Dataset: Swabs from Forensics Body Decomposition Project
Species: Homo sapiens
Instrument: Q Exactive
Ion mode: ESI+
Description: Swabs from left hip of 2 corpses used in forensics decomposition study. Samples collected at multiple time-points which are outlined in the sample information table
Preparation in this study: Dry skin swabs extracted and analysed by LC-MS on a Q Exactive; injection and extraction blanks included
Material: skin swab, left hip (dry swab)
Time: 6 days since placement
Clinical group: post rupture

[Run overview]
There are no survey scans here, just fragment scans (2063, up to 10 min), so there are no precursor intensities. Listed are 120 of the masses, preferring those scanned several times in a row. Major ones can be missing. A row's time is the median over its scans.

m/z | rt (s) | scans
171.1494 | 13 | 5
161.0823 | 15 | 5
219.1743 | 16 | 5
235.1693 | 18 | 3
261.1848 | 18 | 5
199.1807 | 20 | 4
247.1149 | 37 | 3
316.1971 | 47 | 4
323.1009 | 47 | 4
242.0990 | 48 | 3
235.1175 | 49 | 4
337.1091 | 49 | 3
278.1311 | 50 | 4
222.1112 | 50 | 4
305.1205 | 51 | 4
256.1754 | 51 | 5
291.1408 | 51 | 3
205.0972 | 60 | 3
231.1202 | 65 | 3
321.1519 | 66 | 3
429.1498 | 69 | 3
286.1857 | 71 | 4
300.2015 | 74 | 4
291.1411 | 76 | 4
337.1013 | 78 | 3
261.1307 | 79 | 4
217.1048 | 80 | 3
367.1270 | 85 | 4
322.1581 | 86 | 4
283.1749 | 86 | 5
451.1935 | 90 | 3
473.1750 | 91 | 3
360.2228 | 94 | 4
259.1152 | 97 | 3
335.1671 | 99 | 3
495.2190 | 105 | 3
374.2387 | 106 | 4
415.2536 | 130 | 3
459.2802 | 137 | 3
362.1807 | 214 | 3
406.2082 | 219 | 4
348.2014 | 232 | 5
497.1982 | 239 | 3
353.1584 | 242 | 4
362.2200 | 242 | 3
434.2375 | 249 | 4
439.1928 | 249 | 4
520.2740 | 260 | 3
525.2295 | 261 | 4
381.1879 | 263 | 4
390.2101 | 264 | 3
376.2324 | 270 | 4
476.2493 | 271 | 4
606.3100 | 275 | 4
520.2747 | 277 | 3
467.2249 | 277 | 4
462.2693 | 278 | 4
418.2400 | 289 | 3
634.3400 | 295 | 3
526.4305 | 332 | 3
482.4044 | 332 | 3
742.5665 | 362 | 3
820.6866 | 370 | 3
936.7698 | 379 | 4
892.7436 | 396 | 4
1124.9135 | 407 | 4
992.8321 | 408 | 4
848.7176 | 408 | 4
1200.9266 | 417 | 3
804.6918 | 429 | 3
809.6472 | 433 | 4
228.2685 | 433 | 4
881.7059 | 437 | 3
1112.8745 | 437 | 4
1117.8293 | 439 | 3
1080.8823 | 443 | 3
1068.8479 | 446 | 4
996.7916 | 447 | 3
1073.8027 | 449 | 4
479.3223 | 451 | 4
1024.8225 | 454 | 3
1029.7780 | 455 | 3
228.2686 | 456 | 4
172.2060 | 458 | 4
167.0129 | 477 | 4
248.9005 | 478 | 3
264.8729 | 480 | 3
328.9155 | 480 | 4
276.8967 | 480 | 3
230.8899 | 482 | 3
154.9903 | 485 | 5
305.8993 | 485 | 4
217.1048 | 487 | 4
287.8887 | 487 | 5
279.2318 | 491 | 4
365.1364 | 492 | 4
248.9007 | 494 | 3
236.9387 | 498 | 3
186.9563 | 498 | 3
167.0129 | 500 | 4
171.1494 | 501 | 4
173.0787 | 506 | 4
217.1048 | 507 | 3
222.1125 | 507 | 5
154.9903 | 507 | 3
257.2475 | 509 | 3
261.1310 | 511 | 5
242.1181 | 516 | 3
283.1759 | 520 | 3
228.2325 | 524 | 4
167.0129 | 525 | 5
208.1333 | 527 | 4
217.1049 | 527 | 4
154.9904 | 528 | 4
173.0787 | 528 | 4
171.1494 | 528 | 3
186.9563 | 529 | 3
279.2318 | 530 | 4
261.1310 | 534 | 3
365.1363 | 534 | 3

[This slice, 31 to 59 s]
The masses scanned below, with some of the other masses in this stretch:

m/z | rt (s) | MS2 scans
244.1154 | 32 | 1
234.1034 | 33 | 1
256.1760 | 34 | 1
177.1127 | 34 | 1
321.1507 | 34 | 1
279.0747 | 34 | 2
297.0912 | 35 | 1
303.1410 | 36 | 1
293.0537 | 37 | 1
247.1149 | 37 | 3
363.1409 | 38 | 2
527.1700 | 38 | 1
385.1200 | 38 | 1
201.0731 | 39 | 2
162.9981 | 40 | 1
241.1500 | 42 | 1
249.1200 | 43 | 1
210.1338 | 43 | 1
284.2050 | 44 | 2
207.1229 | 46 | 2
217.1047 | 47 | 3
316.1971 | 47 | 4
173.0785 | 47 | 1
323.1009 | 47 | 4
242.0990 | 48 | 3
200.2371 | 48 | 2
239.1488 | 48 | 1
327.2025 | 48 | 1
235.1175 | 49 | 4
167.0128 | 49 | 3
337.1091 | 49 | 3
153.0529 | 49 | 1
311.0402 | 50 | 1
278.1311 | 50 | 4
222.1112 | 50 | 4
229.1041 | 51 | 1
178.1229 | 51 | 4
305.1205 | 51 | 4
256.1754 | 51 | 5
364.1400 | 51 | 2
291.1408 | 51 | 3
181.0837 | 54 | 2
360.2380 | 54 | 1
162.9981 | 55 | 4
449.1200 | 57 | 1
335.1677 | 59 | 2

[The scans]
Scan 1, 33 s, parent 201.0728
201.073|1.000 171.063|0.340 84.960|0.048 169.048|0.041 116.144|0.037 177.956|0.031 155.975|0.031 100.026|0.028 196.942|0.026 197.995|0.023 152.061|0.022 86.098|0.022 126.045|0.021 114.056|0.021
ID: Ion formula probably C7H14NaO5+. The call may need more than this one scan. Confidence 0.60.
Peak assignments: m/z 201.073 C7H14NaO5+ precursor | m/z 171.063 C6H12NaO4+ (CH2O lost) | m/z 169.048 C6H10NaO4+ (CH4O lost)

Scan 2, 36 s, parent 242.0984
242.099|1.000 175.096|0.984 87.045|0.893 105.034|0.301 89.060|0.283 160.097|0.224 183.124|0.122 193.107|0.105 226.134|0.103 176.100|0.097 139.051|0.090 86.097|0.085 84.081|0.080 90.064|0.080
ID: Ion formula probably C9H17NNaO5+. This ion alone may not settle the call. Confidence 0.67.
Peak assignments: m/z 242.099 C9H17NNaO5+ precursor | m/z 193.107 C8H17O5+ (CNNa lost) | m/z 175.096 C8H15O4+ (CH2NNaO lost) | m/z 160.097 C7H14NO3+ (C2H3NaO2 lost) | m/z 105.034 C7H5O+ | m/z 89.060 C4H9O2+ | m/z 87.045 C4H7O2+ | m/z 86.097 C5H12N+ | m/z 84.081 C5H10N+

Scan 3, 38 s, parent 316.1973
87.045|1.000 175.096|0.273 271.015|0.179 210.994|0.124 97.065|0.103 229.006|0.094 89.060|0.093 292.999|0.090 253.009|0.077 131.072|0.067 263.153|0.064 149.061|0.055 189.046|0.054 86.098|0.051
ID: Low-mass fragments fit 89.060 C4H9O2+, 87.045 C4H7O2+, 86.098 C5H12N+.

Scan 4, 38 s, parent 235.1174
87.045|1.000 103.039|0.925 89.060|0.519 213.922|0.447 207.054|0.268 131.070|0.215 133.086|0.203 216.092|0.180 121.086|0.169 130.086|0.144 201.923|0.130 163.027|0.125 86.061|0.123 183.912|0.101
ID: Ion C10H19O6+, likely [M+H]+ of C10H18O6; structure open. Confidence 0.77.
Peak assignments: m/z 131.070 C6H11O3+ | m/z 121.086 C5H13O3+ | m/z 103.039 C4H7O3+ | m/z 89.060 C4H9O2+ | m/z 87.045 C4H7O2+

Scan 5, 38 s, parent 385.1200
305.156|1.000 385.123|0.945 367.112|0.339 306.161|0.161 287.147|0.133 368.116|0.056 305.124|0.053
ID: [M+Na]+ of C12H27O10P, probably hexaethylene glycol monophosphate, O=P(O)(O)OCCOCCOCCOCCOCCOCCO. Confidence 0.72. Likely class: Organic phosphoric acids and derivatives.
Peak assignments: m/z 385.123 C12H27NaO10P+ precursor | m/z 367.112 C12H25NaO9P+ (H2O lost) | m/z 305.156 C12H26NaO7+ (HPO3 lost) | m/z 287.147 C12H24NaO6+ (H3PO4 lost)
Ranked candidates for C12H27O10P [M+Na]+: hexaethylene glycol monophosphate, O=P(O)(O)OCCOCCOCCOCCOCCOCCO: 72% | none of these: 28%

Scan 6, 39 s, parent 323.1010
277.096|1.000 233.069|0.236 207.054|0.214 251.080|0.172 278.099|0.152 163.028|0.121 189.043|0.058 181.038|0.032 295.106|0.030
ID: Likely metal adduct ion. Confidence 0.51.

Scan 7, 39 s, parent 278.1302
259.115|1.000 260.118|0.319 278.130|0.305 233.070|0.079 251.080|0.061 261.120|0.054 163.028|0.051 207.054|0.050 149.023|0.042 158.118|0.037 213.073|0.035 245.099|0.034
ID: Tentative formulas, best first: C15H21NO2P+ 0.84; C16H21ClNO+ 0.16. If right, neutral C15H20NO2P, [M+H]+.

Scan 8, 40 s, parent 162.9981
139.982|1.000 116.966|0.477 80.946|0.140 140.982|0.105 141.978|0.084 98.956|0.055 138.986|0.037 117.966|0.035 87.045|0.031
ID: Likely inorganic or metal-containing ion. Confidence 0.80.

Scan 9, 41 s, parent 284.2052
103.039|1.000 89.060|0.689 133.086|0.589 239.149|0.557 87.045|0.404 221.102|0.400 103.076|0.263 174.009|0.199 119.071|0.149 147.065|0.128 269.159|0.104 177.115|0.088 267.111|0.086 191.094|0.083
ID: Ion C12H30NO6+, likely [M+NH4]+ of C12H26O6; structure open. Confidence 0.87.
Peak assignments: m/z 239.149 C10H23O6+ (C2H7N lost) | m/z 147.065 C6H11O4+ | m/z 119.071 C5H11O3+ | m/z 103.076 C5H11O2+ | m/z 103.039 C4H7O3+ | m/z 89.060 C4H9O2+ | m/z 87.045 C4H7O2+

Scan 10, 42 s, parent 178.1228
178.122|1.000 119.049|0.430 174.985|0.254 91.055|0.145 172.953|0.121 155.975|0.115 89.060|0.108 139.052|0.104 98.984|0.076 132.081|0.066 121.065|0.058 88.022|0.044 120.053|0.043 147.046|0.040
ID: Ion C11H16NO+, likely [M+H]+ of C11H15NO; structure open.

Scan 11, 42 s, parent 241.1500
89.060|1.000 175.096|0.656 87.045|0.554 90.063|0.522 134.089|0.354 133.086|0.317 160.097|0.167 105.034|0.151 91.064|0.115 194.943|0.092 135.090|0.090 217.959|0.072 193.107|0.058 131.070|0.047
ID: Unassigned.

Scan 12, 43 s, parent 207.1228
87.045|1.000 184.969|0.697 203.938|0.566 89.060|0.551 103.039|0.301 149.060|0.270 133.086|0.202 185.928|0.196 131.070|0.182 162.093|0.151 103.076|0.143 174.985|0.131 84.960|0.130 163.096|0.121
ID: Ion C9H19O5+, likely [M+H]+ of C9H18O5; structure open. Confidence 0.82.
Peak assignments: m/z 163.096 C7H15O4+ (C2H4O lost) | m/z 131.070 C6H11O3+ (C3H8O2 lost) | m/z 103.076 C5H11O2+ | m/z 103.039 C4H7O3+ | m/z 89.060 C4H9O2+ | m/z 87.045 C4H7O2+

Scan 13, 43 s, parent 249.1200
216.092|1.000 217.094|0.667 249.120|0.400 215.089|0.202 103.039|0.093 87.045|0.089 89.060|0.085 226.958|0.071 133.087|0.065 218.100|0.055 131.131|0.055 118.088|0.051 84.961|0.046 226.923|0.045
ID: Losses from the precursor: CH4O to 217.094. Low-mass fragments fit 131.131 C5H15N4+, 118.088 C5H12NO2+, 89.060 C4H9O2+, 87.045 C4H7O2+.

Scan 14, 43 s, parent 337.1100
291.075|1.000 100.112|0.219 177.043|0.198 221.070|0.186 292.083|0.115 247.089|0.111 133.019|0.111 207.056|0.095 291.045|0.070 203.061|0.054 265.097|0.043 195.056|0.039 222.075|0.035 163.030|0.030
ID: Likely metal adduct ion. Confidence 0.59.

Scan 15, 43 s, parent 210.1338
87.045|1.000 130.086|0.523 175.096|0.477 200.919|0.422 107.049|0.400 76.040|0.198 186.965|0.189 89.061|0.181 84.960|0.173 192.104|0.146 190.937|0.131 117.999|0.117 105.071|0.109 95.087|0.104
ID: Losses from the precursor: H2O + NH3 to 175.096. Tentative formulas, best first: C8H20NO5+ 0.56. Assuming C8H20NO5+: assigned ions: 175.096 C8H15O4+, 107.049 C7H7O+, 95.087 C7H11+, 89.061 C4H9O2+, 87.045 C4H7O2+.

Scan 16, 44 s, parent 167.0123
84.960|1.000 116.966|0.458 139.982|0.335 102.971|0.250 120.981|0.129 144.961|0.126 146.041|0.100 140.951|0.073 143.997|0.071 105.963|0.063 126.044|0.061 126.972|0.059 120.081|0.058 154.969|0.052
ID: Likely inorganic or metal-containing ion. Confidence 0.80.

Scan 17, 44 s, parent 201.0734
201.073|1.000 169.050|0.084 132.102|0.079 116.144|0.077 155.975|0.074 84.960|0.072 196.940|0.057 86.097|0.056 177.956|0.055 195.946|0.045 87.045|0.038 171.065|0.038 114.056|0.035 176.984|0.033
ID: Losses from the precursor: CH2O to 171.065. Low-mass fragments fit 87.045 C4H7O2+.

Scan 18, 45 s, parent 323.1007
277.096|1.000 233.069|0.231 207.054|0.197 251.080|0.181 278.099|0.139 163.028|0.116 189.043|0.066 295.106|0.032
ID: Likely metal adduct ion. Confidence 0.51.

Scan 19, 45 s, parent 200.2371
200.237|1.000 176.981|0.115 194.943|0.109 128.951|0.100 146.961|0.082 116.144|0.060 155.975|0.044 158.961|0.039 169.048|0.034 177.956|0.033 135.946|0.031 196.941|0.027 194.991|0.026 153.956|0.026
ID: Likely inorganic or metal-containing ion. Confidence 0.80.

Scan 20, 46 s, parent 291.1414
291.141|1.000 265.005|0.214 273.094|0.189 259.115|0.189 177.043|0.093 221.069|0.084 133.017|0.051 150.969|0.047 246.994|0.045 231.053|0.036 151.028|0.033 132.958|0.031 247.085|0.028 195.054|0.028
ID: Probably not a sample metabolite as such: calcium adduct ion, CaC11H27N2O2S+. Confidence 0.54.

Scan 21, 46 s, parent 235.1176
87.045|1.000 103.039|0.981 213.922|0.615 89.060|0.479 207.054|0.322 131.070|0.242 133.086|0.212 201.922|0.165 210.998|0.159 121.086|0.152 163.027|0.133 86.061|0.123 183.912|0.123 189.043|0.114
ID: Ion C10H19O6+, likely [M+H]+ of C10H18O6; structure open. Confidence 0.77.
Peak assignments: m/z 131.070 C6H11O3+ | m/z 121.086 C5H13O3+ | m/z 103.039 C4H7O3+ | m/z 89.060 C4H9O2+ | m/z 87.045 C4H7O2+

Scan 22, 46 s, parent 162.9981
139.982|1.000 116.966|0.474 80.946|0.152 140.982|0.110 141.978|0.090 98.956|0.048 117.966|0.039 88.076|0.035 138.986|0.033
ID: Likely inorganic or metal-containing ion. Confidence 0.80.

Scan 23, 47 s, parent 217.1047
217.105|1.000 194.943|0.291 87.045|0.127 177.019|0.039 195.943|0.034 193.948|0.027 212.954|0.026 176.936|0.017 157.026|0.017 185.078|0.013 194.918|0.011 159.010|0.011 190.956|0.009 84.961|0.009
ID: Likely inorganic or metal-containing ion. Confidence 0.80.

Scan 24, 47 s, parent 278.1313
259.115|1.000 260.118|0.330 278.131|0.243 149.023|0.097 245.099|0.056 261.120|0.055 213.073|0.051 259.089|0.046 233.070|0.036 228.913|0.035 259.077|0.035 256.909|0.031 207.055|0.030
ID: Tentative formulas, best first: C15H21NO2P+ 0.76; C16H21ClNO+ 0.12. If right, neutral C15H20NO2P, [M+H]+.

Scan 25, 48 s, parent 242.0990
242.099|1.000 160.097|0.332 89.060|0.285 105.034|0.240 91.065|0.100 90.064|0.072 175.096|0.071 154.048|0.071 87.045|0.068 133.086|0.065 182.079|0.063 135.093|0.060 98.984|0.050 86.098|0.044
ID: Losses from the precursor: C2H4O2 to 182.079. Low-mass fragments fit 89.060 C4H9O2+, 87.045 C4H7O2+, 86.098 C5H12N+.

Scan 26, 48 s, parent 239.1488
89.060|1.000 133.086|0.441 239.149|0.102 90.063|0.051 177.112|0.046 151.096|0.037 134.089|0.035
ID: [M+H]+ of C10H22O6, probably pentaethylene glycol, OCCOCCOCCOCCOCCO. Confidence 0.90. Likely class: Organooxygen compounds.
Peak assignments: m/z 239.149 C10H23O6+ precursor | m/z 89.060 C4H9O2+ from *CCOCCO
Ranked candidates for C10H22O6 [M+H]+: pentaethylene glycol, OCCOCCOCCOCCOCCO: 90% | none of these: 10%

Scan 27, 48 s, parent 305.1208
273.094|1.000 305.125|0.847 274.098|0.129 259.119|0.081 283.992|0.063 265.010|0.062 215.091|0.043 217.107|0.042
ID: Ion C11H22NaO8+, likely [M+Na]+ of C11H22O8; structure open. Confidence 0.83.
Peak assignments: m/z 273.094 C10H18NaO7+ (CH4O lost)

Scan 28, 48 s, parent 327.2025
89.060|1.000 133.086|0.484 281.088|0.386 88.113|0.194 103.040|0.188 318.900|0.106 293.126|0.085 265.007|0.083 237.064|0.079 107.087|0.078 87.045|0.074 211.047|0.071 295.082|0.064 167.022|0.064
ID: [M+H]+ of C14H30O8, probably heptaethylene glycol, OCCOCCOCCOCCOCCOCCOCCO. Confidence 0.86.
Peak assignments: m/z 107.087 C8H11+ | m/z 103.040 C4H7O3+ | m/z 89.060 C4H9O2+ from *CCOCCO | m/z 87.045 C4H7O2+
Ranked candidates for C14H30O8 [M+H]+: heptaethylene glycol, OCCOCCOCCOCCOCCOCCOCCO: 86% | none of these: 14%

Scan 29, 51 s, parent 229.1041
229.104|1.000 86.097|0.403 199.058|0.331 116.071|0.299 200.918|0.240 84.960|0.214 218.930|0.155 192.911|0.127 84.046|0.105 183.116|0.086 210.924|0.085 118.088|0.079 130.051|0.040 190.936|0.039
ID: Comes out with scan 12, and the two masses fit one molecule, C9H18O5, as [M+H]+ there and [M+Na]+ here. From this scan alone: Low-mass fragments fit 118.088 C5H12NO2+, 86.097 C5H12N+, 84.046 C4H6NO+.

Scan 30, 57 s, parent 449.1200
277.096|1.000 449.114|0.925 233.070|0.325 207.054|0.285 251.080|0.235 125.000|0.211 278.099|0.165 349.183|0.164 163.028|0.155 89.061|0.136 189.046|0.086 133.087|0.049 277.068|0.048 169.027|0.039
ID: Low-mass fragments fit 89.061 C4H9O2+. Tentative formulas, best first: C20H21N2O10+ 0.18; C21H25N2O5S2+ 0.17.

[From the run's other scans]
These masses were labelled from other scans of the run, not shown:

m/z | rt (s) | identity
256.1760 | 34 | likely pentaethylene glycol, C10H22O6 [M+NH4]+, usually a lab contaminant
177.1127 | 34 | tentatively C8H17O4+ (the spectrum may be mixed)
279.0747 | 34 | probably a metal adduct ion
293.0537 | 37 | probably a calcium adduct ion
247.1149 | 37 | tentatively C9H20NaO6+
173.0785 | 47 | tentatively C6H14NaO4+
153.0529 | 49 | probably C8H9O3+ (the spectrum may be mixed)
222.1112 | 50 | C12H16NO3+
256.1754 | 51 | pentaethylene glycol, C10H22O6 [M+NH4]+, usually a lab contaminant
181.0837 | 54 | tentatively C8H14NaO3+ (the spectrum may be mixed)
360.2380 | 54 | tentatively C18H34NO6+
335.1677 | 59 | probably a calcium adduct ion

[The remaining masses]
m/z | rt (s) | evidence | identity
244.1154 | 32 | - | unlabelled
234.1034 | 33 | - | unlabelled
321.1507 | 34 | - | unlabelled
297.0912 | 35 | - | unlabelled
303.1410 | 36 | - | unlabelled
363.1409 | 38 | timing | probably [M+H]+ of the molecule that gives 385.1200 (likely hexaethylene glycol monophosphate), usually a lab contaminant
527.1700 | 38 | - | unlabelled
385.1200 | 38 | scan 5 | likely hexaethylene glycol monophosphate, C12H27O10P [M+Na]+, usually a lab contaminant
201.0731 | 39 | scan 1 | tentatively C7H14NaO5+
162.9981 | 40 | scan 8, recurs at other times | probably an inorganic or metal-containing ion (perhaps background, or a peak's tail)
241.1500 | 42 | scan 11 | unlabelled
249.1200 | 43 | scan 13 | unlabelled
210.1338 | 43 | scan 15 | unlabelled
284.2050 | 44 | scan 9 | probably C12H26O6 [M+NH4]+
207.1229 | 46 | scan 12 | probably C9H18O5 [M+H]+
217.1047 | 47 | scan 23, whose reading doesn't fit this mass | unlabelled
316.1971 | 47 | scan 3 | unlabelled
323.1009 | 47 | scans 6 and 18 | probably a metal adduct ion
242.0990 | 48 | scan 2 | tentatively C9H17NNaO5+
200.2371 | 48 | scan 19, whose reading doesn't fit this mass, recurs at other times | unlabelled (perhaps background, or a peak's tail)
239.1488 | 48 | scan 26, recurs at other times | likely pentaethylene glycol, C10H22O6 [M+H]+, usually a lab contaminant (perhaps background, or a peak's tail)
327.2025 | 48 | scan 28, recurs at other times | likely heptaethylene glycol, C14H30O8 [M+H]+, usually a lab contaminant (perhaps background, or a peak's tail)
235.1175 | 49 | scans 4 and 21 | probably C10H18O6 [M+H]+
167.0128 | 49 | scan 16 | probably an inorganic or metal-containing ion
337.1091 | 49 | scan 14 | probably a metal adduct ion
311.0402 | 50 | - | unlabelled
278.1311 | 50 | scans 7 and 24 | unlabelled
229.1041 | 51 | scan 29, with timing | probably [M+Na]+ of the molecule that gives 207.1229 (C9H18O5)
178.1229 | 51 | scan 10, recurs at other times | probably C11H15NO [M+H]+ (perhaps background, or a peak's tail)
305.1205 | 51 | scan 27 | probably C11H22O8 [M+Na]+
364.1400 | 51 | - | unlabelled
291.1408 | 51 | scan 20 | probably a calcium adduct ion
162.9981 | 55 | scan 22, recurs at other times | probably an inorganic or metal-containing ion (perhaps background, or a peak's tail)
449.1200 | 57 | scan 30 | unlabelled

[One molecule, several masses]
- At 38 s, 2 masses probably come from one molecule, likely hexaethylene glycol monophosphate (C12H27O10P), usually a lab contaminant: 385.1200 [M+Na]+ and 363.1409 [M+H]+.
- At 46 s, 2 masses probably come from one molecule, C9H18O5: 207.1229 [M+H]+ and 229.1041 [M+Na]+.